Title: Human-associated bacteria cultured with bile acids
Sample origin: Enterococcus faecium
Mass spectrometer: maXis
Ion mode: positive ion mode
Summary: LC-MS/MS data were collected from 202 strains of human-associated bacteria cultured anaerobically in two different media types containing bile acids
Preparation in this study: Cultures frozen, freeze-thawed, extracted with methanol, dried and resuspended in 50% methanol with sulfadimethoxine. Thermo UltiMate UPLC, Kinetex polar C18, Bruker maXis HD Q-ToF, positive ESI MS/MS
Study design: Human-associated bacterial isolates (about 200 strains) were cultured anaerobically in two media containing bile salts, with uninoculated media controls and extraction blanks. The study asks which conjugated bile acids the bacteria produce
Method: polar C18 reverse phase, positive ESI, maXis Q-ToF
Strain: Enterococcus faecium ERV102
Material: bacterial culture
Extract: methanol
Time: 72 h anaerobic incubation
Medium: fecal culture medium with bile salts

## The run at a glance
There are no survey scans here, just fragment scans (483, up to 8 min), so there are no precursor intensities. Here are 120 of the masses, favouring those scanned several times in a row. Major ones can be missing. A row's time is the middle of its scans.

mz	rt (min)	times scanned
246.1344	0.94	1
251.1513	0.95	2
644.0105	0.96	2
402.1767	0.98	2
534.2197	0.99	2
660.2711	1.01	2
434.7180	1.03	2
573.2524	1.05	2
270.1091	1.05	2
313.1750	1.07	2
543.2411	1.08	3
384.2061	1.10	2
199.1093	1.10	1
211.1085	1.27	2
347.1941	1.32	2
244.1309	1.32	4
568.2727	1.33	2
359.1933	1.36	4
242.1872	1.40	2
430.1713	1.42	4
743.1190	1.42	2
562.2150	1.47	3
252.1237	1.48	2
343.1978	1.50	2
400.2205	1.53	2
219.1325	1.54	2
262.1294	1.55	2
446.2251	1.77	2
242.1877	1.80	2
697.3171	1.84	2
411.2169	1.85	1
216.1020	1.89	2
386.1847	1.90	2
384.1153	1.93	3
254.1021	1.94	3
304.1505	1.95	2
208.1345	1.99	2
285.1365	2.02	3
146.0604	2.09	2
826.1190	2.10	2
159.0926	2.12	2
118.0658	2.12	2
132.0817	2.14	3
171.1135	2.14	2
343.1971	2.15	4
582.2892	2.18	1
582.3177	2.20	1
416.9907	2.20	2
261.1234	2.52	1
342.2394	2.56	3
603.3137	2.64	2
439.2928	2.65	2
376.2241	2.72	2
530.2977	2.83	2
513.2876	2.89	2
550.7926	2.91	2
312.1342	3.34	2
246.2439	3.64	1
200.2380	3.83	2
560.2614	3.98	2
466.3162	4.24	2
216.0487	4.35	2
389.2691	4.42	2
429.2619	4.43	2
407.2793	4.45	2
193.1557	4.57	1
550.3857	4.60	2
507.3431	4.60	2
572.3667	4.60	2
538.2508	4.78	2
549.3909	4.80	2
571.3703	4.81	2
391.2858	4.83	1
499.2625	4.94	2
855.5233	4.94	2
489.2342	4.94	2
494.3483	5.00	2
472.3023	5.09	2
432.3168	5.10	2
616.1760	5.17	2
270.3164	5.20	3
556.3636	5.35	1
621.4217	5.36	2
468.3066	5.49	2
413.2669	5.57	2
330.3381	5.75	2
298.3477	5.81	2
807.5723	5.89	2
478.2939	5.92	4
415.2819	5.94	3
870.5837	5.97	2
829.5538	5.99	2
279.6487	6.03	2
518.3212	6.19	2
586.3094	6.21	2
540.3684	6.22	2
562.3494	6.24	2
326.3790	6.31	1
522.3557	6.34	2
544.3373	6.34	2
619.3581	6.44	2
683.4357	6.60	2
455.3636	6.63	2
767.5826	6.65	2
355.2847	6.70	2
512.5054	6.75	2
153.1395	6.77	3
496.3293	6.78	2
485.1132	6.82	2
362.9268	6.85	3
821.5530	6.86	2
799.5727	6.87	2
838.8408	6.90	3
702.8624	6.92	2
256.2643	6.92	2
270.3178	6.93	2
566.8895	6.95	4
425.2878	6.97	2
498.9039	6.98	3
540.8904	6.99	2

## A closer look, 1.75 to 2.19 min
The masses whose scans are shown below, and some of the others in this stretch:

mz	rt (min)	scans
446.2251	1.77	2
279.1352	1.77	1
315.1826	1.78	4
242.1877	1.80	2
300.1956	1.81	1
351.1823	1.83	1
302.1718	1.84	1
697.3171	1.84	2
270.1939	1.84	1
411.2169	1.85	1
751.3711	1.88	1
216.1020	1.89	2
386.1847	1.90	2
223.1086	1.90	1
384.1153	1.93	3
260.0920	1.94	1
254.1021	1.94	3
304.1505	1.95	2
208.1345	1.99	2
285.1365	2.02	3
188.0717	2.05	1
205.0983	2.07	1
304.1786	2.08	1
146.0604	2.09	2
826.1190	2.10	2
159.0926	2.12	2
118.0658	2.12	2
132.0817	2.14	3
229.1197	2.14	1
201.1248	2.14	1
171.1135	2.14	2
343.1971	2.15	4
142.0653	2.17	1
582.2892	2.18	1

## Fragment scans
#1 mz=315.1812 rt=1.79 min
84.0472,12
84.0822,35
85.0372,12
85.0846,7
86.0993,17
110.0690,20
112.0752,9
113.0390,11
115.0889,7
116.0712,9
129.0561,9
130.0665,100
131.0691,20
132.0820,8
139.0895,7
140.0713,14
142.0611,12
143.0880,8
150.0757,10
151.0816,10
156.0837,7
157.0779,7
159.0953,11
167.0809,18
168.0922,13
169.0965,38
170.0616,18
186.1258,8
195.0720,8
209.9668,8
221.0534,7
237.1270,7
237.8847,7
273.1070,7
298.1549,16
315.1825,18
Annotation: Best ion formula, uncertain: C17H23N4O2+.
Annotated peaks:
315.1825: C17H23N4O2+ (precursor)
298.1549: C17H20N3O2+ loss of NH3
186.1258: C8H16N3O2+
170.0616: C11H8NO+
142.0611: C5H8N3O2+
140.0713: C7H10NO2+
132.0820: C9H10N+
130.0665: C9H8N+
116.0712: C5H10NO2+
113.0390: C9H5+
112.0752: C6H10NO+
84.0822: C5H10N+

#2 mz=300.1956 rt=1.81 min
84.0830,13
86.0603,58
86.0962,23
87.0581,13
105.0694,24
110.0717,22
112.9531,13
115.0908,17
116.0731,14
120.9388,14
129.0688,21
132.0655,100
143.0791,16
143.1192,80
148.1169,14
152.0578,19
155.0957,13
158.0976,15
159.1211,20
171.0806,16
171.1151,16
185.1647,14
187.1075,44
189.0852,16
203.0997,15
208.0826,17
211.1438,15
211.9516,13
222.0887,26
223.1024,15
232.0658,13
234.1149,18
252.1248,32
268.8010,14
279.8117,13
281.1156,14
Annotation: Best ion formula, uncertain: C19H26NO2+. Much of the strong signal is not assigned to this ion.

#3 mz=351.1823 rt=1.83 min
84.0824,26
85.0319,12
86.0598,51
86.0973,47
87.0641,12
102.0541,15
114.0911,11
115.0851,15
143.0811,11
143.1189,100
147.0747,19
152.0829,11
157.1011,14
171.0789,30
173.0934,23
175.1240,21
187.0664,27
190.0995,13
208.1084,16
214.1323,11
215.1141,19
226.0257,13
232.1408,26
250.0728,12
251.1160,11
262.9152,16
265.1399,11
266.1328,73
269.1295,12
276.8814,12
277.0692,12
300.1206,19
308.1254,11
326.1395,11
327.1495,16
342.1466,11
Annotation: Best ion formula, uncertain: C19H28ClN2O2+. This scan alone may not settle the call.

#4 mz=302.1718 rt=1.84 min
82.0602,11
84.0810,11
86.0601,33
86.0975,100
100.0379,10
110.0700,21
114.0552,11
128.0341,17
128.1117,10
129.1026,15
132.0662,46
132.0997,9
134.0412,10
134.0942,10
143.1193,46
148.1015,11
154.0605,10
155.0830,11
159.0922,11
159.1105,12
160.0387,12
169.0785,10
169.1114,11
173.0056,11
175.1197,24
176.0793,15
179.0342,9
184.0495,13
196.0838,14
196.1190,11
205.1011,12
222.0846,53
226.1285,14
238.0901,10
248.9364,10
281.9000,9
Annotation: Ion C13H24N3O5+, likely [M+H]+ of C13H23N3O5; structure open. This scan alone may not settle the call.
Annotated peaks:
196.1190: C7H18NO5+
196.0838: C9H12N2O3+•
184.0495: C7H8N2O4+•
159.0922: C10H11N2+
155.0830: C7H11N2O2+
143.1193: C7H15N2O+
132.0662: C5H10NO3+
129.1026: C6H13N2O+
128.0341: C5H6NO3+
114.0552: C5H8NO2+
86.0975: C5H12N+
86.0601: C4H8NO+
84.0810: C5H10N+
Possible structures for C13H23N3O5 [M+H]+ (probability):
CC(C)CC(NC(=O)CN)C(=O)N1CC(O)CC1C(=O)O 0.16
CCC(C)C(NC(=O)CN)C(=O)N1CC(O)CC1C(=O)O (in silico) 0.03
CC(C)CC(N)C(=O)NCC(=O)N1CC(O)CC1C(=O)O (in silico) 0.03
other 0.78

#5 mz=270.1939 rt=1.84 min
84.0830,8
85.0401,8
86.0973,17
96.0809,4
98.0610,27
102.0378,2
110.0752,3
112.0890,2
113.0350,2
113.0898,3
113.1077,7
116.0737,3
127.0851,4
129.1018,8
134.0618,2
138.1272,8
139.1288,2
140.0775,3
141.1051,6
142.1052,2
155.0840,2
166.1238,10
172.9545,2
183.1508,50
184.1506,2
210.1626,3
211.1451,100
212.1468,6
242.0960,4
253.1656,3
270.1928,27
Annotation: Ion C12H24N5O2+, likely [M+H]+ of C12H23N5O2; structure open.
Annotated peaks:
270.1928: C12H24N5O2+ (precursor)
211.1451: C11H19N2O2+ loss of CH5N3
183.1508: C10H19N2O+ loss of C2H5N3O
166.1238: C10H16NO+
138.1272: C9H16N+
113.1077: C6H13N2+
98.0610: C5H8NO+
96.0809: C6H10N+
86.0973: C5H12N+
85.0401: C3H5N2O+
Possible structures for C12H23N5O2 [M+H]+ (probability):
cyclo(L-Leu-Arg), CC(C)CC1NC(=O)C(CCCNC(=N)N)NC1=O 0.44
CCC(C)C1NC(=O)C(CCCNC(=N)N)NC1=O (in silico) 0.07
other 0.49

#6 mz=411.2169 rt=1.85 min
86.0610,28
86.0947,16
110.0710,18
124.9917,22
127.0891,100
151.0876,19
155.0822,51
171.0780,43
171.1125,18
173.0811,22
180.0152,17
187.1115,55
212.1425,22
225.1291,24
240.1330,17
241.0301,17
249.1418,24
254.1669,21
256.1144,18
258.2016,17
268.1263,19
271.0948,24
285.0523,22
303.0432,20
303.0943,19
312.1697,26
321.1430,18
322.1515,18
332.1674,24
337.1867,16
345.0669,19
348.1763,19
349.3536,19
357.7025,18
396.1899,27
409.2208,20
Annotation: Low-mass fragments fit 86.0610 C4H8NO+.

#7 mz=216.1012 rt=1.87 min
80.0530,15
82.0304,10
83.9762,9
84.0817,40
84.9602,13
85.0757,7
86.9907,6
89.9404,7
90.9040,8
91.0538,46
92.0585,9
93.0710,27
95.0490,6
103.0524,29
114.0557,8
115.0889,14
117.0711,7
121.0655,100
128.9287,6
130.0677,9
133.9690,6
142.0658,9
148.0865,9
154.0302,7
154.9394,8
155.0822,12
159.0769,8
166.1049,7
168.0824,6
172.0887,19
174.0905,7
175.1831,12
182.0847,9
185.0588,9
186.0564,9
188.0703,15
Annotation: Best ion formula, uncertain: C13H14NO2+.
Annotated peaks:
188.0703: C11H10NO2+ loss of C2H4
186.0564: C11H8NO2+ loss of C2H6
172.0887: C12H12O+•
168.0824: C12H10N+ loss of CH4O2
142.0658: C10H8N+ loss of C3H6O2
121.0655: C8H9O+ loss of C5H5NO
117.0711: C9H9+ loss of C4H5NO2
114.0557: C5H8NO2+
95.0490: C6H7O+
93.0710: C7H9+
91.0538: C7H7+
84.0817: C5H10N+

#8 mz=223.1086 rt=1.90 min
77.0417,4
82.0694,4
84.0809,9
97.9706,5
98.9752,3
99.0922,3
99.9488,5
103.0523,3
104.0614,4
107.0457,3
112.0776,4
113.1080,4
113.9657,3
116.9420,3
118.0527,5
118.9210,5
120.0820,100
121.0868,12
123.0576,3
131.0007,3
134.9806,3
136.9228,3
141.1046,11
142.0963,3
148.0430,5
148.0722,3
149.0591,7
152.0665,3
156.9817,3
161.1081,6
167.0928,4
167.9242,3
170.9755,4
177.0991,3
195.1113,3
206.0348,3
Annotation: Ion C11H15N2O3+, likely [M+H]+ of C11H14N2O3; structure open.
Annotated peaks:
161.1081: C10H13N2+ loss of CH2O3
120.0820: C8H10N+
84.0809: C5H10N+
Possible structures for C11H14N2O3 [M+H]+ (probability):
Glycyl-phenylalanine, NCC(=O)NC(Cc1ccccc1)C(=O)O 0.07
2-(methylcarbamoylamino)-3-phenylpropanoic acid, CNC(=O)NC(Cc1ccccc1)C(=O)O 0.03
other 0.90

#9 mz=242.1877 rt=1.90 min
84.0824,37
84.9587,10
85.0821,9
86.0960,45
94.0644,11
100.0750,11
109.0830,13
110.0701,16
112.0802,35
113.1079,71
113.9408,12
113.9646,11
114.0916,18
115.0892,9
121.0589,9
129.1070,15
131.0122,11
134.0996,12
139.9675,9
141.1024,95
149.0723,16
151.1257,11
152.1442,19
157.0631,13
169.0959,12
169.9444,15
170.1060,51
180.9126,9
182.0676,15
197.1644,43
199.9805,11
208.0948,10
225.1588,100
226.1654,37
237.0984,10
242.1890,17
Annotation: Best ion formula, uncertain: C12H24N3O2+. This scan alone may not settle the call.

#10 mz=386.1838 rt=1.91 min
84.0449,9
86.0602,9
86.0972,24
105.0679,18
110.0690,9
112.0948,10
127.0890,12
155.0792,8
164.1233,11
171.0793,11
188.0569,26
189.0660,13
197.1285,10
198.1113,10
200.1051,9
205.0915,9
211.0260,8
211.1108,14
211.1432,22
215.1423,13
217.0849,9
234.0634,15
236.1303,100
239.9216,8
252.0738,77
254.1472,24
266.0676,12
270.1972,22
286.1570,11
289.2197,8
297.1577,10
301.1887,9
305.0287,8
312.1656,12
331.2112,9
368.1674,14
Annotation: Best ion formula, uncertain: C18H28NO8+. This scan alone may not settle the call.
Annotated peaks:
252.0738: C8H14NO8+
236.1303: C13H18NO3+
234.0634: C8H12NO7+
211.0260: C9H7O6+
188.0569: C7H10NO5+
86.0972: C5H12N+
86.0602: C4H8NO+
84.0449: C4H6NO+

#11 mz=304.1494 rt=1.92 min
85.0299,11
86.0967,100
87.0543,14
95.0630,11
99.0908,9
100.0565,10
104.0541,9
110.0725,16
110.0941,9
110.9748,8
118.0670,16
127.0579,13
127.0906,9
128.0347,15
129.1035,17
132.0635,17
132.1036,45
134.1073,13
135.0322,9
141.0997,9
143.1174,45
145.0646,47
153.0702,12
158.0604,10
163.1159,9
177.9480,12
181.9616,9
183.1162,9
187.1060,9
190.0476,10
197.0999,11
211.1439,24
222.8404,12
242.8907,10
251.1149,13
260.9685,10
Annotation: Best ion formula, uncertain: C12H22N3O6+.
Annotated peaks:
211.1439: C11H19N2O2+ loss of CH3NO4
190.0476: C5H8N3O5+
158.0604: C10H8NO+
145.0646: C10H9O+
143.1174: C7H15N2O+
132.1036: C6H14NO2+
129.1035: C6H13N2O+
128.0347: C5H6NO3+
110.0725: C5H8N3+
86.0967: C5H12N+
85.0299: C4H5O2+
Possible structures for C12H21N3O6 [M+H]+ (probability):
Asp-Gly-Leu, CC(C)CC(NC(=O)CNC(=O)C(N)CC(=O)O)C(=O)O 0.11
Asp-Gly-Ile, CCC(C)C(NC(=O)CNC(=O)C(N)CC(=O)O)C(=O)O 0.08
Leu-Gly-Asp, CC(C)CC(N)C(=O)NCC(=O)NC(CC(=O)O)C(=O)O 0.05
CC(C)CC(NC(=O)C(N)CC(=O)NCC(=O)O)C(=O)O (in silico) 0.04
other 0.72

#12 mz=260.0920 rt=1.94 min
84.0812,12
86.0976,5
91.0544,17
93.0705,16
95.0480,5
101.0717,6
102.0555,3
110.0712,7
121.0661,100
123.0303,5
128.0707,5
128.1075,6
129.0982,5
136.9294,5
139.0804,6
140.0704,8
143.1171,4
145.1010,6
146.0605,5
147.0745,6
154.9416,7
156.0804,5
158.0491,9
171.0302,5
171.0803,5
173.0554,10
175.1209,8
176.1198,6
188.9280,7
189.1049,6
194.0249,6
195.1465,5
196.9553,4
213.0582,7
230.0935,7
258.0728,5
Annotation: Best ion formula, uncertain: C14H14NO4+.
Annotated peaks:
171.0803: C12H11O+ loss of C2H3NO3
156.0804: C11H10N+
146.0605: C9H8NO+
145.1010: C11H13+
140.0704: C7H10NO2+
128.0707: C6H10NO2+
121.0661: C8H9O+
93.0705: C7H9+
91.0544: C7H7+

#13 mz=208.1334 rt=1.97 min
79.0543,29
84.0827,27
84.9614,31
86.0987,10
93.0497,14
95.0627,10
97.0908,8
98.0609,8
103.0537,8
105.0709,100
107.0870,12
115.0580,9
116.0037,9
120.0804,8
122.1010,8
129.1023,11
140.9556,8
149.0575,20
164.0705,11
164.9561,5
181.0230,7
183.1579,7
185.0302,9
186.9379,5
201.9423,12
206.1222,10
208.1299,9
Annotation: Composition C12H18NO2+; not identified further.
Annotated peaks:
164.0705: C9H10NO2+ loss of C3H8
120.0804: C8H10N+ loss of C4H8O2
107.0870: C8H11+
105.0709: C8H9+
103.0537: C8H7+
98.0609: C5H8NO+
79.0543: C6H7+

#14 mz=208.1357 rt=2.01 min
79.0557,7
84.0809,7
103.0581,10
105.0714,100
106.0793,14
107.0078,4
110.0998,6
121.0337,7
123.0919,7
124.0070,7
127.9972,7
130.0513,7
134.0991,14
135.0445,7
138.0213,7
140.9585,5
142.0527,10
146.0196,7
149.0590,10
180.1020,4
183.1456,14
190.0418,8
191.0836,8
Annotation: Formula candidates: C9H22NO2S+, score 0.13. Low-mass fragments fit 105.0714 C8H9+, 79.0557 C6H7+.

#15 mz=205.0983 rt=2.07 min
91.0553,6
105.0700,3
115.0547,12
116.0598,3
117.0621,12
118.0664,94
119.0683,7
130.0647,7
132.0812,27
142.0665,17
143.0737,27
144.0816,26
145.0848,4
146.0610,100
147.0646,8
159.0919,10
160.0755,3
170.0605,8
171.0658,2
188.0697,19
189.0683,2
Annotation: Level 2: Tryptophan | C11H12N2O2 | [M+H]+ | NC(Cc1c[nH]c2ccccc12)C(=O)O.
Annotated peaks:
170.0605: C11H8NO+ loss of H2O + NH3
159.0919: C10H11N2+ tryptophan immonium
146.0610: C9H8NO+ loss of C2H5NO
144.0816: C10H10N+ loss of CH3NO2
143.0737: C10H9N+•
142.0665: C10H8N+ loss of CH5NO2
132.0812: C9H10N+ (piece *Cc1c[nH]c2ccccc12)
130.0647: C9H8N+ indolylmethyl (quinolinium)
118.0664: C8H8N+ (piece *c1c[nH]c2ccccc12)
115.0547: C9H7+ loss of C2H6N2O2
91.0553: C7H7+

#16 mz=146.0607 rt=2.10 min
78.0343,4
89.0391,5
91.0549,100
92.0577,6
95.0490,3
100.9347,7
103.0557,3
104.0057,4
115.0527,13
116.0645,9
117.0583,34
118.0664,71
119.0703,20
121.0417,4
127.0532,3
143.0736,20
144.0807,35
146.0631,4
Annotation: Composition C9H8NO+; not identified further. Class: Indoles and derivatives. Possibly formed in the source.
Annotated peaks:
118.0664: C8H8N+ loss of CO
117.0583: C8H7N+•
91.0549: C7H7+ loss of C2HNO
89.0391: C7H5+ loss of C2H3NO

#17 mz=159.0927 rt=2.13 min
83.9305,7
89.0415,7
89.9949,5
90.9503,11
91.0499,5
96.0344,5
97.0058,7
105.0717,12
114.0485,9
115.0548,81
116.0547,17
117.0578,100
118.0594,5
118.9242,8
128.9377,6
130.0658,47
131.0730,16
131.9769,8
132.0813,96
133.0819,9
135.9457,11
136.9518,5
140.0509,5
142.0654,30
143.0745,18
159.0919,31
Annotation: Ion C10H11N2+, likely [M+H]+ of C10H10N2; structure open. Class: Indoles and derivatives.
Annotated peaks:
159.0919: C10H11N2+ (precursor)
143.0745: C10H9N+•
142.0654: C10H8N+ loss of NH3
132.0813: C9H10N+ loss of HCN
131.0730: C9H9N+•
130.0658: C9H8N+ loss of CH3N
117.0578: C8H7N+•
115.0548: C9H7+ loss of CH4N2
Possible structures for C10H10N2 [M+H]+ (probability):
1,2,3,4-tetrahydropyrrolo[2,3-b]indole, c1ccc2c3c([nH]c2c1)NCC3 0.39
3-(aziridin-2-yl)-1H-indole, c1ccc2c(C3CN3)c[nH]c2c1 0.10
2-(1H-indol-3-yl)ethanimine, N=CCc1c[nH]c2ccccc12 0.06
other 0.45

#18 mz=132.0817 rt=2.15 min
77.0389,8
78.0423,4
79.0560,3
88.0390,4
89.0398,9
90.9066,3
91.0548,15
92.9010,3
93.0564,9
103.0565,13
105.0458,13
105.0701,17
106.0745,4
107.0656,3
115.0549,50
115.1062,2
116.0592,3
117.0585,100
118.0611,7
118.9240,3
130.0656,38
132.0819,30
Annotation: Composition C9H10N+; not identified further. Possibly formed in the source.
Annotated peaks:
132.0819: C9H10N+ (precursor)
117.0585: C8H7N+•
115.0549: C9H7+ loss of NH3
105.0701: C8H9+ loss of HCN
91.0548: C7H7+ loss of C2H3N
89.0398: C7H5+ loss of C2H5N
77.0389: C6H5+ loss of C3H5N

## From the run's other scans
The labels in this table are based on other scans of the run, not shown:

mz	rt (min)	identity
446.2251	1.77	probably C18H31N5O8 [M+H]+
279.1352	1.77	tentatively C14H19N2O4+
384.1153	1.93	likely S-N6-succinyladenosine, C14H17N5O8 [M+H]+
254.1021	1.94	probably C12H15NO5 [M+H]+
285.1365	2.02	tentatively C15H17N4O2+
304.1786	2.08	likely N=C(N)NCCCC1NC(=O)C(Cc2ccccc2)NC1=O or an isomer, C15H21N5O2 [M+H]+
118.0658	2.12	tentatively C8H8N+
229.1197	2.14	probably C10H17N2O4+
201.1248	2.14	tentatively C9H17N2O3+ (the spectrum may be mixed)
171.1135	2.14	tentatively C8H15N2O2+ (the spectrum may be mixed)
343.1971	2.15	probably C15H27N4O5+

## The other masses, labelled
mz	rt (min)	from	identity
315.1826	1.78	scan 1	tentatively C17H23N4O2+
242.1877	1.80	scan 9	tentatively C12H24N3O2+
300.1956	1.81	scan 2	tentatively C19H26NO2+ (the spectrum may be mixed)
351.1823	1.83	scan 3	tentatively C19H28ClN2O2+
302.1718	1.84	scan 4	probably C13H23N3O5 [M+H]+
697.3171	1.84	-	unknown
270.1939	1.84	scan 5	probably C12H23N5O2 [M+H]+
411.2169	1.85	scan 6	unknown
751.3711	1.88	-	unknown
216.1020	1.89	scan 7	tentatively C13H14NO2+
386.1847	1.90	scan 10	tentatively C18H28NO8+
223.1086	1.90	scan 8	probably C11H14N2O3 [M+H]+
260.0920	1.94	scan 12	tentatively C14H14NO4+
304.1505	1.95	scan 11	tentatively C12H22N3O6+
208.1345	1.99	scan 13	C12H18NO2+
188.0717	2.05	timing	probably [M+H-NH3]+ of the molecule that gives 205.0983 (putatively Tryptophan)
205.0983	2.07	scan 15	putatively Tryptophan, C11H12N2O2 [M+H]+
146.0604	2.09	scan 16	C9H8NO+
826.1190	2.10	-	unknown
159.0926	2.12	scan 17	probably C10H10N2 [M+H]+
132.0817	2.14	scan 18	C9H10N+
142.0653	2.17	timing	probably [M+H-NH3]+ of the molecule that gives 159.0926 (C10H10N2)
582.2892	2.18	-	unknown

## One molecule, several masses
- At 2.07 min, 2 masses probably come from one molecule, putatively Tryptophan (C11H12N2O2): 205.0983 [M+H]+ and 188.0717 [M+H-NH3]+.
- At 2.12 min, 2 masses probably come from one molecule, C10H10N2: 159.0926 [M+H]+ and 142.0653 [M+H-NH3]+.